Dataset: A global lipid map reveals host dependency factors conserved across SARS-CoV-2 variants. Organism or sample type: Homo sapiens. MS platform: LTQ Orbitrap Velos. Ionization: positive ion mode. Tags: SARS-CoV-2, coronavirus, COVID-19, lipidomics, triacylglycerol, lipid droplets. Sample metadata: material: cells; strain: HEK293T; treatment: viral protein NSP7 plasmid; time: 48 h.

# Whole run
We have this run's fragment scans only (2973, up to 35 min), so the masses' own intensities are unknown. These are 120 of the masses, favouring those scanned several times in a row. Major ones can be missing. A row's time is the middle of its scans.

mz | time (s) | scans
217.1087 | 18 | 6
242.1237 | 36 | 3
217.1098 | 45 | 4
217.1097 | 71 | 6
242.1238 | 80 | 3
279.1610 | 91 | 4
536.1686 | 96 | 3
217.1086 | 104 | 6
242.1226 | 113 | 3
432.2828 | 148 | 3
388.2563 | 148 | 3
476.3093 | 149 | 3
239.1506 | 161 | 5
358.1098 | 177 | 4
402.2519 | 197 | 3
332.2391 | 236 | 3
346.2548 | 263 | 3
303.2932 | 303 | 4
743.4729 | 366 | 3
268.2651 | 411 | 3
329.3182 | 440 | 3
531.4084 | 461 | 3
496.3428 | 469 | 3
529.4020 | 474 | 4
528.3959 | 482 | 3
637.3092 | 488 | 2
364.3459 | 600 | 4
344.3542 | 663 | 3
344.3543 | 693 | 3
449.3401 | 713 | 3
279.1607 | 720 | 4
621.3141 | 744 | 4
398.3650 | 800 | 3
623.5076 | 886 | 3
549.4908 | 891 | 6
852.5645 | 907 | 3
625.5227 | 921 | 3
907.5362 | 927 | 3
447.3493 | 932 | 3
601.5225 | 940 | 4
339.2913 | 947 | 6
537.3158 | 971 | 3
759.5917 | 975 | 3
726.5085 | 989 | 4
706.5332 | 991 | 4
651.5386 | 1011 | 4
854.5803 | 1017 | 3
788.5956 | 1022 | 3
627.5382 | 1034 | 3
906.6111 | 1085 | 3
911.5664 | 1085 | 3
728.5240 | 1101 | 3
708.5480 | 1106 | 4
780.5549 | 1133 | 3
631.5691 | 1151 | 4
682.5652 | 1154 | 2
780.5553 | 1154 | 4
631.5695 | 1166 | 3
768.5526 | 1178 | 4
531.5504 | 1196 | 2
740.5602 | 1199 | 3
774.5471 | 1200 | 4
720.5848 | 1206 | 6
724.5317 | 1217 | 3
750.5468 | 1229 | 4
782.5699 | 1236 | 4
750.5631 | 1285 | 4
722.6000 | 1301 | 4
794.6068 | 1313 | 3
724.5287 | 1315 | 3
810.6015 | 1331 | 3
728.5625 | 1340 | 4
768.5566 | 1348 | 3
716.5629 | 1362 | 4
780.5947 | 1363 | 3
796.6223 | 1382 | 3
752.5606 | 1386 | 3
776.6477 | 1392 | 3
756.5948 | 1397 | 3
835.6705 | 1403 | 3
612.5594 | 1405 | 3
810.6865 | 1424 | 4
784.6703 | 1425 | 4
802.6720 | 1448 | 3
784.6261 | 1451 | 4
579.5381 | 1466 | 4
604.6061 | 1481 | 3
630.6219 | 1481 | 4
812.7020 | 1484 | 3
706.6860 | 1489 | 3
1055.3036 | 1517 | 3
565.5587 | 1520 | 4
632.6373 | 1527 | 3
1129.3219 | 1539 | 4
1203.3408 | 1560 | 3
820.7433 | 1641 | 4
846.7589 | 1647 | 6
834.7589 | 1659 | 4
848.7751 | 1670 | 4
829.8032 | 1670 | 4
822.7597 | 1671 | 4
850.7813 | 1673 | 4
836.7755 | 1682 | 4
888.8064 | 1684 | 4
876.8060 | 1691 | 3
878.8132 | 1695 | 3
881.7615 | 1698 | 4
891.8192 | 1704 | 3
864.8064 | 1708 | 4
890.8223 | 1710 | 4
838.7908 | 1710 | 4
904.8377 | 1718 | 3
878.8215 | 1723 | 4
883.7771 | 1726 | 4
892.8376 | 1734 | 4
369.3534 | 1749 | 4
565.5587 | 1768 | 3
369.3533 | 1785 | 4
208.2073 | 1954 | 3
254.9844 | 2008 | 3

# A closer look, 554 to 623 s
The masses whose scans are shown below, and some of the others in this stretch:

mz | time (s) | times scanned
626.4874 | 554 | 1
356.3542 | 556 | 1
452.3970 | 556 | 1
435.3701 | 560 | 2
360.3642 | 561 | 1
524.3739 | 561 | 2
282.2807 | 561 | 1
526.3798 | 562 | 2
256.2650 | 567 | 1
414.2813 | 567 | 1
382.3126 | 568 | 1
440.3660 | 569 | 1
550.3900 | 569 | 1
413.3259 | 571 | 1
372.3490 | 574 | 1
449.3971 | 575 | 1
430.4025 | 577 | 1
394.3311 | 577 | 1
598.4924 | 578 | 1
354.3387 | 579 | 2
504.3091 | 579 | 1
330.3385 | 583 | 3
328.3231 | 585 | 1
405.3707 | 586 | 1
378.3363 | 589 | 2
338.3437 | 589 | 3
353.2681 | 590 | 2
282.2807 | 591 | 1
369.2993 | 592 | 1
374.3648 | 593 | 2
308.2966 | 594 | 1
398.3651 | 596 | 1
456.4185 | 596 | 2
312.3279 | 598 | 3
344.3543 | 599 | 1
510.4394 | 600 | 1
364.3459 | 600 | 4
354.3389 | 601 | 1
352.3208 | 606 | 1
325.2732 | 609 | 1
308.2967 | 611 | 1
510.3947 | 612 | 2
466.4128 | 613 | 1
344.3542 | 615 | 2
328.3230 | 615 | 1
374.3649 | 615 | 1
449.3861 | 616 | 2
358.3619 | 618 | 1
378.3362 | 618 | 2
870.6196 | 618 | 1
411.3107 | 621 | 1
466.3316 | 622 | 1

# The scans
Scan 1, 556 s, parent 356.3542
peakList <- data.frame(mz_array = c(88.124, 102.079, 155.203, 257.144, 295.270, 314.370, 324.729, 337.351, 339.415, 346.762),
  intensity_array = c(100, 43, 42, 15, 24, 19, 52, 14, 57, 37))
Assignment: Ion formula C22H46NO2+; adduct and structure open. Much of the strong signal is not assigned to this ion.

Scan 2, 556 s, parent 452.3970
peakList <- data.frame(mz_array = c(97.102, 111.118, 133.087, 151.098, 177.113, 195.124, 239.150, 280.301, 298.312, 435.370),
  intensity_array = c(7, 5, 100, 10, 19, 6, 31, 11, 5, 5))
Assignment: Ion C24H54NO6+, likely [M+NH4]+ of C24H50O6; structure open. Class: Organooxygen compounds.
Possible structures for C24H50O6 [M+NH4]+ (probability): CCCCCCCCCCCCCCOCCOCCOCCOCCOCCO: 0.55; none of these: 0.45
Peak formulas, by exact mass: 97.102: C7H13+; 111.118: C8H15+; 151.098: C6H15O4+; 195.124: C8H19O5+; 239.150: C10H23O6+; 435.370: C24H51O6+ (loss of NH3)

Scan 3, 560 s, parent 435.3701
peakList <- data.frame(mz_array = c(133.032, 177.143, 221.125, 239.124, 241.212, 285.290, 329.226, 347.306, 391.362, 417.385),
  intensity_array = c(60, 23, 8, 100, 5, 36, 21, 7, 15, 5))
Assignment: Appears at about the same time as scan 2, and the two masses fit one molecule, C24H50O6, as [M+NH4]+ there and [M+H]+ here. The ion is then C24H51O6+.

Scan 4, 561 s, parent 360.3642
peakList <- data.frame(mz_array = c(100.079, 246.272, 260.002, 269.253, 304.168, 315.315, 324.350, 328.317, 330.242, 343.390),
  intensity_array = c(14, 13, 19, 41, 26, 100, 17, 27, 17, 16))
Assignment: Tentative composition C25H46N+. Much of the strong signal is not assigned to this ion.

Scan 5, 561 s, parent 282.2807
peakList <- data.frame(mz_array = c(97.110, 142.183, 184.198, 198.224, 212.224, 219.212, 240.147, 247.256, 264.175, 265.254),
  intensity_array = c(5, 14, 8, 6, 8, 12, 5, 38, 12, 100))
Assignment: Ion formula C18H36NO+; adduct and structure open.
Peak formulas, by exact mass: 198.224: C13H28N+ (loss of C5H8O); 219.212: C16H27+; 265.254: C18H33O+ (loss of NH3)

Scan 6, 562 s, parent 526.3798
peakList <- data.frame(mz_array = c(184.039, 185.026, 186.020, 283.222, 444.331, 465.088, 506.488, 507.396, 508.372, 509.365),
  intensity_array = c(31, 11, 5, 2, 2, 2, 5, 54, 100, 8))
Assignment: Tentative composition C26H55NO7P+. The selected precursor is its M+2 isotope peak.

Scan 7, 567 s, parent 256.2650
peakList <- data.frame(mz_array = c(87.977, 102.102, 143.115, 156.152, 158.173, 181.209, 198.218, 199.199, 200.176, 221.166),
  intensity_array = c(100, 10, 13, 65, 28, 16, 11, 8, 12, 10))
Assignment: Tentative composition C16H34NO+. A better scan would help confirm this. Much of the strong signal is not assigned to this ion.

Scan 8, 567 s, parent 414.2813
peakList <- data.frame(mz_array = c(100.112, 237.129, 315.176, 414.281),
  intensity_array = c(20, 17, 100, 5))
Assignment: Ion C29H36NO+, likely [M+H]+ of C29H35NO; structure open. Class: Benzene and substituted derivatives.
Peak formulas, by exact mass: 100.112: C6H14N+; 237.129: C17H17O+; 315.176: C23H23O+ (loss of C6H13N); 414.281: C29H36NO+ (precursor)

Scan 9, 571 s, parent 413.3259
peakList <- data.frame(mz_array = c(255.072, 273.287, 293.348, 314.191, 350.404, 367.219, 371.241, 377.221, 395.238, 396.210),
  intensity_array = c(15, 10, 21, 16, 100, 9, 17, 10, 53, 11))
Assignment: Ion formula C22H46NaO5+; adduct and structure open. This ion alone may not settle the call. Much of the strong signal is not assigned to this ion.

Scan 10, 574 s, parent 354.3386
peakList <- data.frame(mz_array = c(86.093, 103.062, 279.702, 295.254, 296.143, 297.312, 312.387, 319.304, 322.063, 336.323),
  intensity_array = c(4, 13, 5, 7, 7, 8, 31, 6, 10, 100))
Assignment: Tentative composition C22H44NO2+.

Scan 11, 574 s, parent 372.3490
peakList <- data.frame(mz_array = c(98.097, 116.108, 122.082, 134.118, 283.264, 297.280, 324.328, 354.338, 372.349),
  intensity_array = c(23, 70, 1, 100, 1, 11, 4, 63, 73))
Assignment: Ion C22H46NO3+, likely [M+H]+ of C22H45NO3; structure open. Class: Fatty Acyls.
Possible structures for C22H45NO3 [M+H]+ (probability): N,N-bis(2-hydroxypropyl)hexadecanamide, CCCCCCCCCCCCCCCC(=O)N(CC(C)O)CC(C)O: 0.47; none of these: 0.53
Peak formulas, by exact mass: 98.097: C6H12N+; 116.108: C6H14NO+; 134.118: C6H16NO2+; 297.280: C19H37O2+ (loss of C3H9NO); 324.328: C21H42NO+ (loss of CH4O2); 354.338: C22H44NO2+ (loss of H2O); 372.349: C22H46NO3+ (precursor)

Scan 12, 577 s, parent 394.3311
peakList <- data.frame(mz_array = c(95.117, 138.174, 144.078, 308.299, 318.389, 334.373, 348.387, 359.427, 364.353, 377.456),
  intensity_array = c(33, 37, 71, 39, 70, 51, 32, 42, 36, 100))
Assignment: Ion formula C22H45NNaO3+; adduct and structure open. This ion alone may not settle the call. Much of the strong signal is not assigned to this ion.

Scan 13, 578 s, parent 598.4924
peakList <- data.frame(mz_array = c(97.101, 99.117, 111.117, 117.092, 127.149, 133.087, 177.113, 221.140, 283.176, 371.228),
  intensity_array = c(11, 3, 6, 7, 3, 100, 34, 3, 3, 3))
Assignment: Ion C31H68NO9+, likely [M+NH4]+ of C31H64O9; structure open. Class: Organooxygen compounds.
Possible structures for C31H64O9 [M+NH4]+ (probability): CCCCCCCCCCCCCCCOCCOCCOCCOCCOCCOCCOCCOCCO: 0.48; CC(C)CCCC(C)CCCC(C)CCOCCOCCOCCOCCOCCOCCOCCOCCO: 0.07; none of these: 0.45
Peak formulas, by exact mass: 97.101: C7H13+; 111.117: C8H15+; 117.092: C6H13O2+

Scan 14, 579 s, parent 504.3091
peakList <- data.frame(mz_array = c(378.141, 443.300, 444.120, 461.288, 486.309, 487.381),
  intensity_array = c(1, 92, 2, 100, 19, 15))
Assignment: Tentative composition C23H48NNaO7P+. A better scan would help confirm this.

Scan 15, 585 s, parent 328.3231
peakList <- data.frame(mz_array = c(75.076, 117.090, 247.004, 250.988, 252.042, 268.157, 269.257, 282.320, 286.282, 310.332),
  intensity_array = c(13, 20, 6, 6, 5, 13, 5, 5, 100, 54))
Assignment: Tentative composition C20H42NO2+. Much of the strong signal is not assigned to this ion.

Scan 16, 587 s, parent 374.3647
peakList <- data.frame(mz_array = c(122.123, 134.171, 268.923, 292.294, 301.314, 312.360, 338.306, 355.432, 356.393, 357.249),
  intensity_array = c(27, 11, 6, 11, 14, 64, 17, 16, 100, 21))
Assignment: Tentative composition C22H48NO3+. A better scan would help confirm this. Much of the strong signal is not assigned to this ion.

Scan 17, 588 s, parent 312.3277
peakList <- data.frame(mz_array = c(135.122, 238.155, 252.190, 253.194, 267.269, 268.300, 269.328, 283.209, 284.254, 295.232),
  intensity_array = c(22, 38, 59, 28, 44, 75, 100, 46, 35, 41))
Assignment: Tentative composition C20H42NO+. Much of the strong signal is not assigned to this ion.

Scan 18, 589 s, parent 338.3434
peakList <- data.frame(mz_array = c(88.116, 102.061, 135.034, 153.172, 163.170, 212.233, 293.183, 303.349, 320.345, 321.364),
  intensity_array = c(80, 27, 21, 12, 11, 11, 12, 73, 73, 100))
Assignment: Tentative composition C22H44NO+. A better scan would help confirm this. Much of the strong signal is not assigned to this ion.

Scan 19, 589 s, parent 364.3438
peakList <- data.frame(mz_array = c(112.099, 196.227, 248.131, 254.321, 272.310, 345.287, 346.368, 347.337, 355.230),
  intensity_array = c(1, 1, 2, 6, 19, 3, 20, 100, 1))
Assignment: Tentative composition C20H46NO4+. This ion alone may not settle the call.

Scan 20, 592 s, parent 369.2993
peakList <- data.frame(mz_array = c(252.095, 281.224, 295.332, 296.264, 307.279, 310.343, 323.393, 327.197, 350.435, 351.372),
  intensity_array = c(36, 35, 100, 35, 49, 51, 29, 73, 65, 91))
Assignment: Tentative composition C20H42NaO4+. This ion alone may not settle the call. Much of the strong signal is not assigned to this ion.

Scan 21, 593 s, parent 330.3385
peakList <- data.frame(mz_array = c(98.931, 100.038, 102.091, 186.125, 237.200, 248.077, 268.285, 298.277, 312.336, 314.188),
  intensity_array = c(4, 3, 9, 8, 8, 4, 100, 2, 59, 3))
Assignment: Tentative composition C20H44NO2+. Much of the strong signal is not assigned to this ion.

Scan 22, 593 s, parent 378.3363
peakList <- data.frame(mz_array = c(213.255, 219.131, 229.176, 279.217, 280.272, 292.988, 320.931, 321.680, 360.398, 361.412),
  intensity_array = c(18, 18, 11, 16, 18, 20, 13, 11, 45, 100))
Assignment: Tentative composition C22H45NNaO2+. This ion alone may not settle the call. Much of the strong signal is not assigned to this ion.

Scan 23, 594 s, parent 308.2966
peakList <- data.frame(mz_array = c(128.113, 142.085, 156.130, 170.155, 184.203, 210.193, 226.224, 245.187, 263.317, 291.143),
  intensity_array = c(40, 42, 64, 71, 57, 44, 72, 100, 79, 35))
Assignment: Tentative composition C20H38NO+. Much of the strong signal is not assigned to this ion.

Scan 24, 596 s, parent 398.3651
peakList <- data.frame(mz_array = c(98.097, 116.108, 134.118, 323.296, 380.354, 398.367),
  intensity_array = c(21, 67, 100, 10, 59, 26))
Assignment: Tentatively the lipid FA 18:1 amide of diisopropanolamine (C24H47NO3, [M+H]+).
Peak formulas, by exact mass: 98.097: C6H12N+; 116.108: C6H14NO+; 134.118: C6H16NO2+; 323.296: C21H39O2+ (loss of C3H9NO); 380.354: C24H46NO2+ (loss of H2O); 398.367: C24H48NO3+ (precursor)

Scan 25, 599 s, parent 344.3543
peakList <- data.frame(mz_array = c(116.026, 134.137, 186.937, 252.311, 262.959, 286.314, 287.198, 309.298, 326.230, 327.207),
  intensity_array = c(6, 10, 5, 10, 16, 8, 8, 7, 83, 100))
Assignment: Tentative composition C21H46NO2+. Much of the strong signal is not assigned to this ion.

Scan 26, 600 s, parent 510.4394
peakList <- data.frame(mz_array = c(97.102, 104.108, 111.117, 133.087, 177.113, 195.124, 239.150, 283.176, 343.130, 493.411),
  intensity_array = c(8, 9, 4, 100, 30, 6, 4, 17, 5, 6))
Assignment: [M+NH4]+ of C27H56O7; a weak lead is CCCCCCCCCCCCCCCOCCOCCOCCOCCOCCOCCO or something close to it. Class: Organooxygen compounds.
Possible structures for C27H56O7 [M+NH4]+ (probability): CCCCCCCCCCCCCCCOCCOCCOCCOCCOCCOCCO: 0.27; none of these: 0.73
Peak formulas, by exact mass: 97.102: C7H13+; 111.117: C8H15+; 195.124: C8H19O5+; 239.150: C10H23O6+; 283.176: C12H27O7+

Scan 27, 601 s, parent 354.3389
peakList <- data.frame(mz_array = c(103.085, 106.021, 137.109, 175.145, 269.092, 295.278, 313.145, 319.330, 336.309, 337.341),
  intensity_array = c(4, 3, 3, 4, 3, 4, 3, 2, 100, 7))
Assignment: Tentative composition C22H44NO2+. A better scan would help confirm this. Much of the strong signal is not assigned to this ion.

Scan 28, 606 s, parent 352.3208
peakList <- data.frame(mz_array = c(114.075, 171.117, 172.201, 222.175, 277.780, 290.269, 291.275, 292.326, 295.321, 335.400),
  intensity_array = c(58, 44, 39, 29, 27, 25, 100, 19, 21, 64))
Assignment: Tentative composition C20H43NNaO2+. This ion alone may not settle the call. Much of the strong signal is not assigned to this ion.

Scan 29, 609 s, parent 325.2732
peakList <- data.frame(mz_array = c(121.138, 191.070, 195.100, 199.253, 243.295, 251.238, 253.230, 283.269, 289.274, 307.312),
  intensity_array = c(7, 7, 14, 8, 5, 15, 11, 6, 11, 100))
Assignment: Ion formula C18H38NaO3+; adduct and structure open. This ion alone may not settle the call. Much of the strong signal is not assigned to this ion.

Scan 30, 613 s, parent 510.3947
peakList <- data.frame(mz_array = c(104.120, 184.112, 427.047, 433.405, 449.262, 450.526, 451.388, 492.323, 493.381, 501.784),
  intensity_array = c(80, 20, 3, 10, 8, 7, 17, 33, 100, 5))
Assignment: Tentative composition C26H57NO6P+. Much of the strong signal is not assigned to this ion.

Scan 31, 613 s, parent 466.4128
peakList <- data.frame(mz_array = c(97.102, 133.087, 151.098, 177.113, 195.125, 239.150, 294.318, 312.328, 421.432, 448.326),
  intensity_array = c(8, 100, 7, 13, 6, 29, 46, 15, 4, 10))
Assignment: Ion C25H56NO6+, likely [M+NH4]+ of C25H52O6; structure open. Class: Organooxygen compounds.
Possible structures for C25H52O6 [M+NH4]+ (probability): CCCCCCCCCCCCCCCOCCOCCOCCOCCOCCO: 0.44; none of these: 0.56
Peak formulas, by exact mass: 97.102: C7H13+; 151.098: C6H15O4+; 195.125: C8H19O5+; 239.150: C10H23O6+

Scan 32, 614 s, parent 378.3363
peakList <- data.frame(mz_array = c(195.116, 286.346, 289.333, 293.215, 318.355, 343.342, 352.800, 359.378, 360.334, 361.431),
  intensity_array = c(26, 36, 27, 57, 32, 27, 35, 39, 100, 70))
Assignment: Ion formula C22H45NNaO2+; adduct and structure open. This ion alone may not settle the call. Much of the strong signal is not assigned to this ion.

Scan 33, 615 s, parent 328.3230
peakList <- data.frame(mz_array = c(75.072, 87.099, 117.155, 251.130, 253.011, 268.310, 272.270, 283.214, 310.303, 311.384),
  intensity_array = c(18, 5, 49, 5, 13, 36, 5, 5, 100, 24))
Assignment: Tentative composition C20H42NO2+. Much of the strong signal is not assigned to this ion.

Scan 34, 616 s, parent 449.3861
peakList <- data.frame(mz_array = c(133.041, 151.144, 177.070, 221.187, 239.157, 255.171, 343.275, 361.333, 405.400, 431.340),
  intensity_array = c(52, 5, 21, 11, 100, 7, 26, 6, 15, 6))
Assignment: Comes out with scan 31, and together they fit one molecule, C25H52O6, as [M+NH4]+ there and [M+H]+ here. So this ion is probably C25H53O6+.

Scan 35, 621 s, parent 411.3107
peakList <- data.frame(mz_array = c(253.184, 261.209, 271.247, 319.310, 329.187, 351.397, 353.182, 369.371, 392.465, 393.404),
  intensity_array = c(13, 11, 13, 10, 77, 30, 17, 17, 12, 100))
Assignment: Tentative composition C22H44NaO5+. This ion alone may not settle the call. Much of the strong signal is not assigned to this ion.

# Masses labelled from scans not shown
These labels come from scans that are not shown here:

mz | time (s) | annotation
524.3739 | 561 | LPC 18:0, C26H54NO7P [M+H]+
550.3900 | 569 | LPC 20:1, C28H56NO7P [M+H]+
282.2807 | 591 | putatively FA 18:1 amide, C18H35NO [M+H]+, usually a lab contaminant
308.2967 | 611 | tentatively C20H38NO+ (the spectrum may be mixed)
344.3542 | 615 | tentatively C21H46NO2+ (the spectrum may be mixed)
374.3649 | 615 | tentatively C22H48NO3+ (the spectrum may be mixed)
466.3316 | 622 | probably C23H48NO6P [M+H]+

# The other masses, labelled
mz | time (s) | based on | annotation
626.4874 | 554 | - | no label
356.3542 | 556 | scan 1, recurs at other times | probably C22H46NO2+ (the spectrum may be mixed) (perhaps background, or a peak's tail)
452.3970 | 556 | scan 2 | probably C24H50O6 [M+NH4]+
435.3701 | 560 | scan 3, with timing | probably [M+H]+ of the molecule that gives 452.3970 (C24H50O6)
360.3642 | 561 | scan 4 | tentatively C25H46N+ (the spectrum may be mixed)
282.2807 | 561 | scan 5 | C18H36NO+
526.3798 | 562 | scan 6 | perhaps an isotope peak of C26H55NO7P+
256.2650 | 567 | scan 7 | tentatively C16H34NO+ (the spectrum may be mixed)
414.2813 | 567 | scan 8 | probably C29H35NO [M+H]+
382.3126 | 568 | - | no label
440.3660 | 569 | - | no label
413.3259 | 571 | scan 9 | probably C22H46NaO5+ (the spectrum may be mixed)
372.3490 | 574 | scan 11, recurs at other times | probably C22H45NO3 [M+H]+ (perhaps background, or a peak's tail)
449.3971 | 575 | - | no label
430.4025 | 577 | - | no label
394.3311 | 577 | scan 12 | probably C22H45NNaO3+ (the spectrum may be mixed)
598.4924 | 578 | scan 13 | probably C31H64O9 [M+NH4]+
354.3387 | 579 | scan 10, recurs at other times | tentatively C22H44NO2+ (perhaps background, or a peak's tail)
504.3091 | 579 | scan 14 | tentatively C23H48NNaO7P+
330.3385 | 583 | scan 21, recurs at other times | tentatively C20H44NO2+ (the spectrum may be mixed) (perhaps background, or a peak's tail)
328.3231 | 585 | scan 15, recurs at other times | tentatively C20H42NO2+ (the spectrum may be mixed) (perhaps background, or a peak's tail)
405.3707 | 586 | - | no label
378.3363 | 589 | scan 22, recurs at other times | tentatively C22H45NNaO2+ (the spectrum may be mixed) (perhaps background, or a peak's tail)
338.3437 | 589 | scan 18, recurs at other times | tentatively C22H44NO+ (the spectrum may be mixed) (perhaps background, or a peak's tail)
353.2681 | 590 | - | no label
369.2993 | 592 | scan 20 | tentatively C20H42NaO4+ (the spectrum may be mixed)
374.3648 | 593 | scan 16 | tentatively C22H48NO3+ (the spectrum may be mixed)
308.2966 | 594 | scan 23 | tentatively C20H38NO+ (the spectrum may be mixed)
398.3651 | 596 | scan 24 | tentatively FA 18:1 amide of diisopropanolamine, C24H47NO3 [M+H]+, usually a lab contaminant
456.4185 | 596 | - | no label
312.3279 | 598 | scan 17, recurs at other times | tentatively C20H42NO+ (the spectrum may be mixed) (perhaps background, or a peak's tail)
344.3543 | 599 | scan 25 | tentatively C21H46NO2+ (the spectrum may be mixed)
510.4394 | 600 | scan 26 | tentatively CCCCCCCCCCCCCCCOCCOCCOCCOCCOCCOCCO or an isomer, C27H56O7 [M+NH4]+, usually a lab contaminant
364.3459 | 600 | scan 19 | tentatively C20H46NO4+
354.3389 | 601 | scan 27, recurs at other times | tentatively C22H44NO2+ (the spectrum may be mixed) (perhaps background, or a peak's tail)
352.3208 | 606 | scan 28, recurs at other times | tentatively C20H43NNaO2+ (the spectrum may be mixed) (perhaps background, or a peak's tail)
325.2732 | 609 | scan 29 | probably C18H38NaO3+ (the spectrum may be mixed)
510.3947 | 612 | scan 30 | tentatively C26H57NO6P+ (the spectrum may be mixed)
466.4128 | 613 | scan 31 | probably C25H52O6 [M+NH4]+
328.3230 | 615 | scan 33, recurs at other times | tentatively C20H42NO2+ (the spectrum may be mixed) (perhaps background, or a peak's tail)
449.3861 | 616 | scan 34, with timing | probably [M+H]+ of the molecule that gives 466.4128 (C25H52O6)
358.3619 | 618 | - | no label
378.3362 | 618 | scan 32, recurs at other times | probably C22H45NNaO2+ (the spectrum may be mixed) (perhaps background, or a peak's tail)
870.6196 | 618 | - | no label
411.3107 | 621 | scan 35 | tentatively C22H44NaO5+ (the spectrum may be mixed)

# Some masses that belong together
- At 556 s, 2 masses probably come from one molecule, C24H50O6: 452.3970 [M+NH4]+ and 435.3701 [M+H]+.
- At 613 s, 2 masses probably come from one molecule, C25H52O6: 466.4128 [M+NH4]+ and 449.3861 [M+H]+.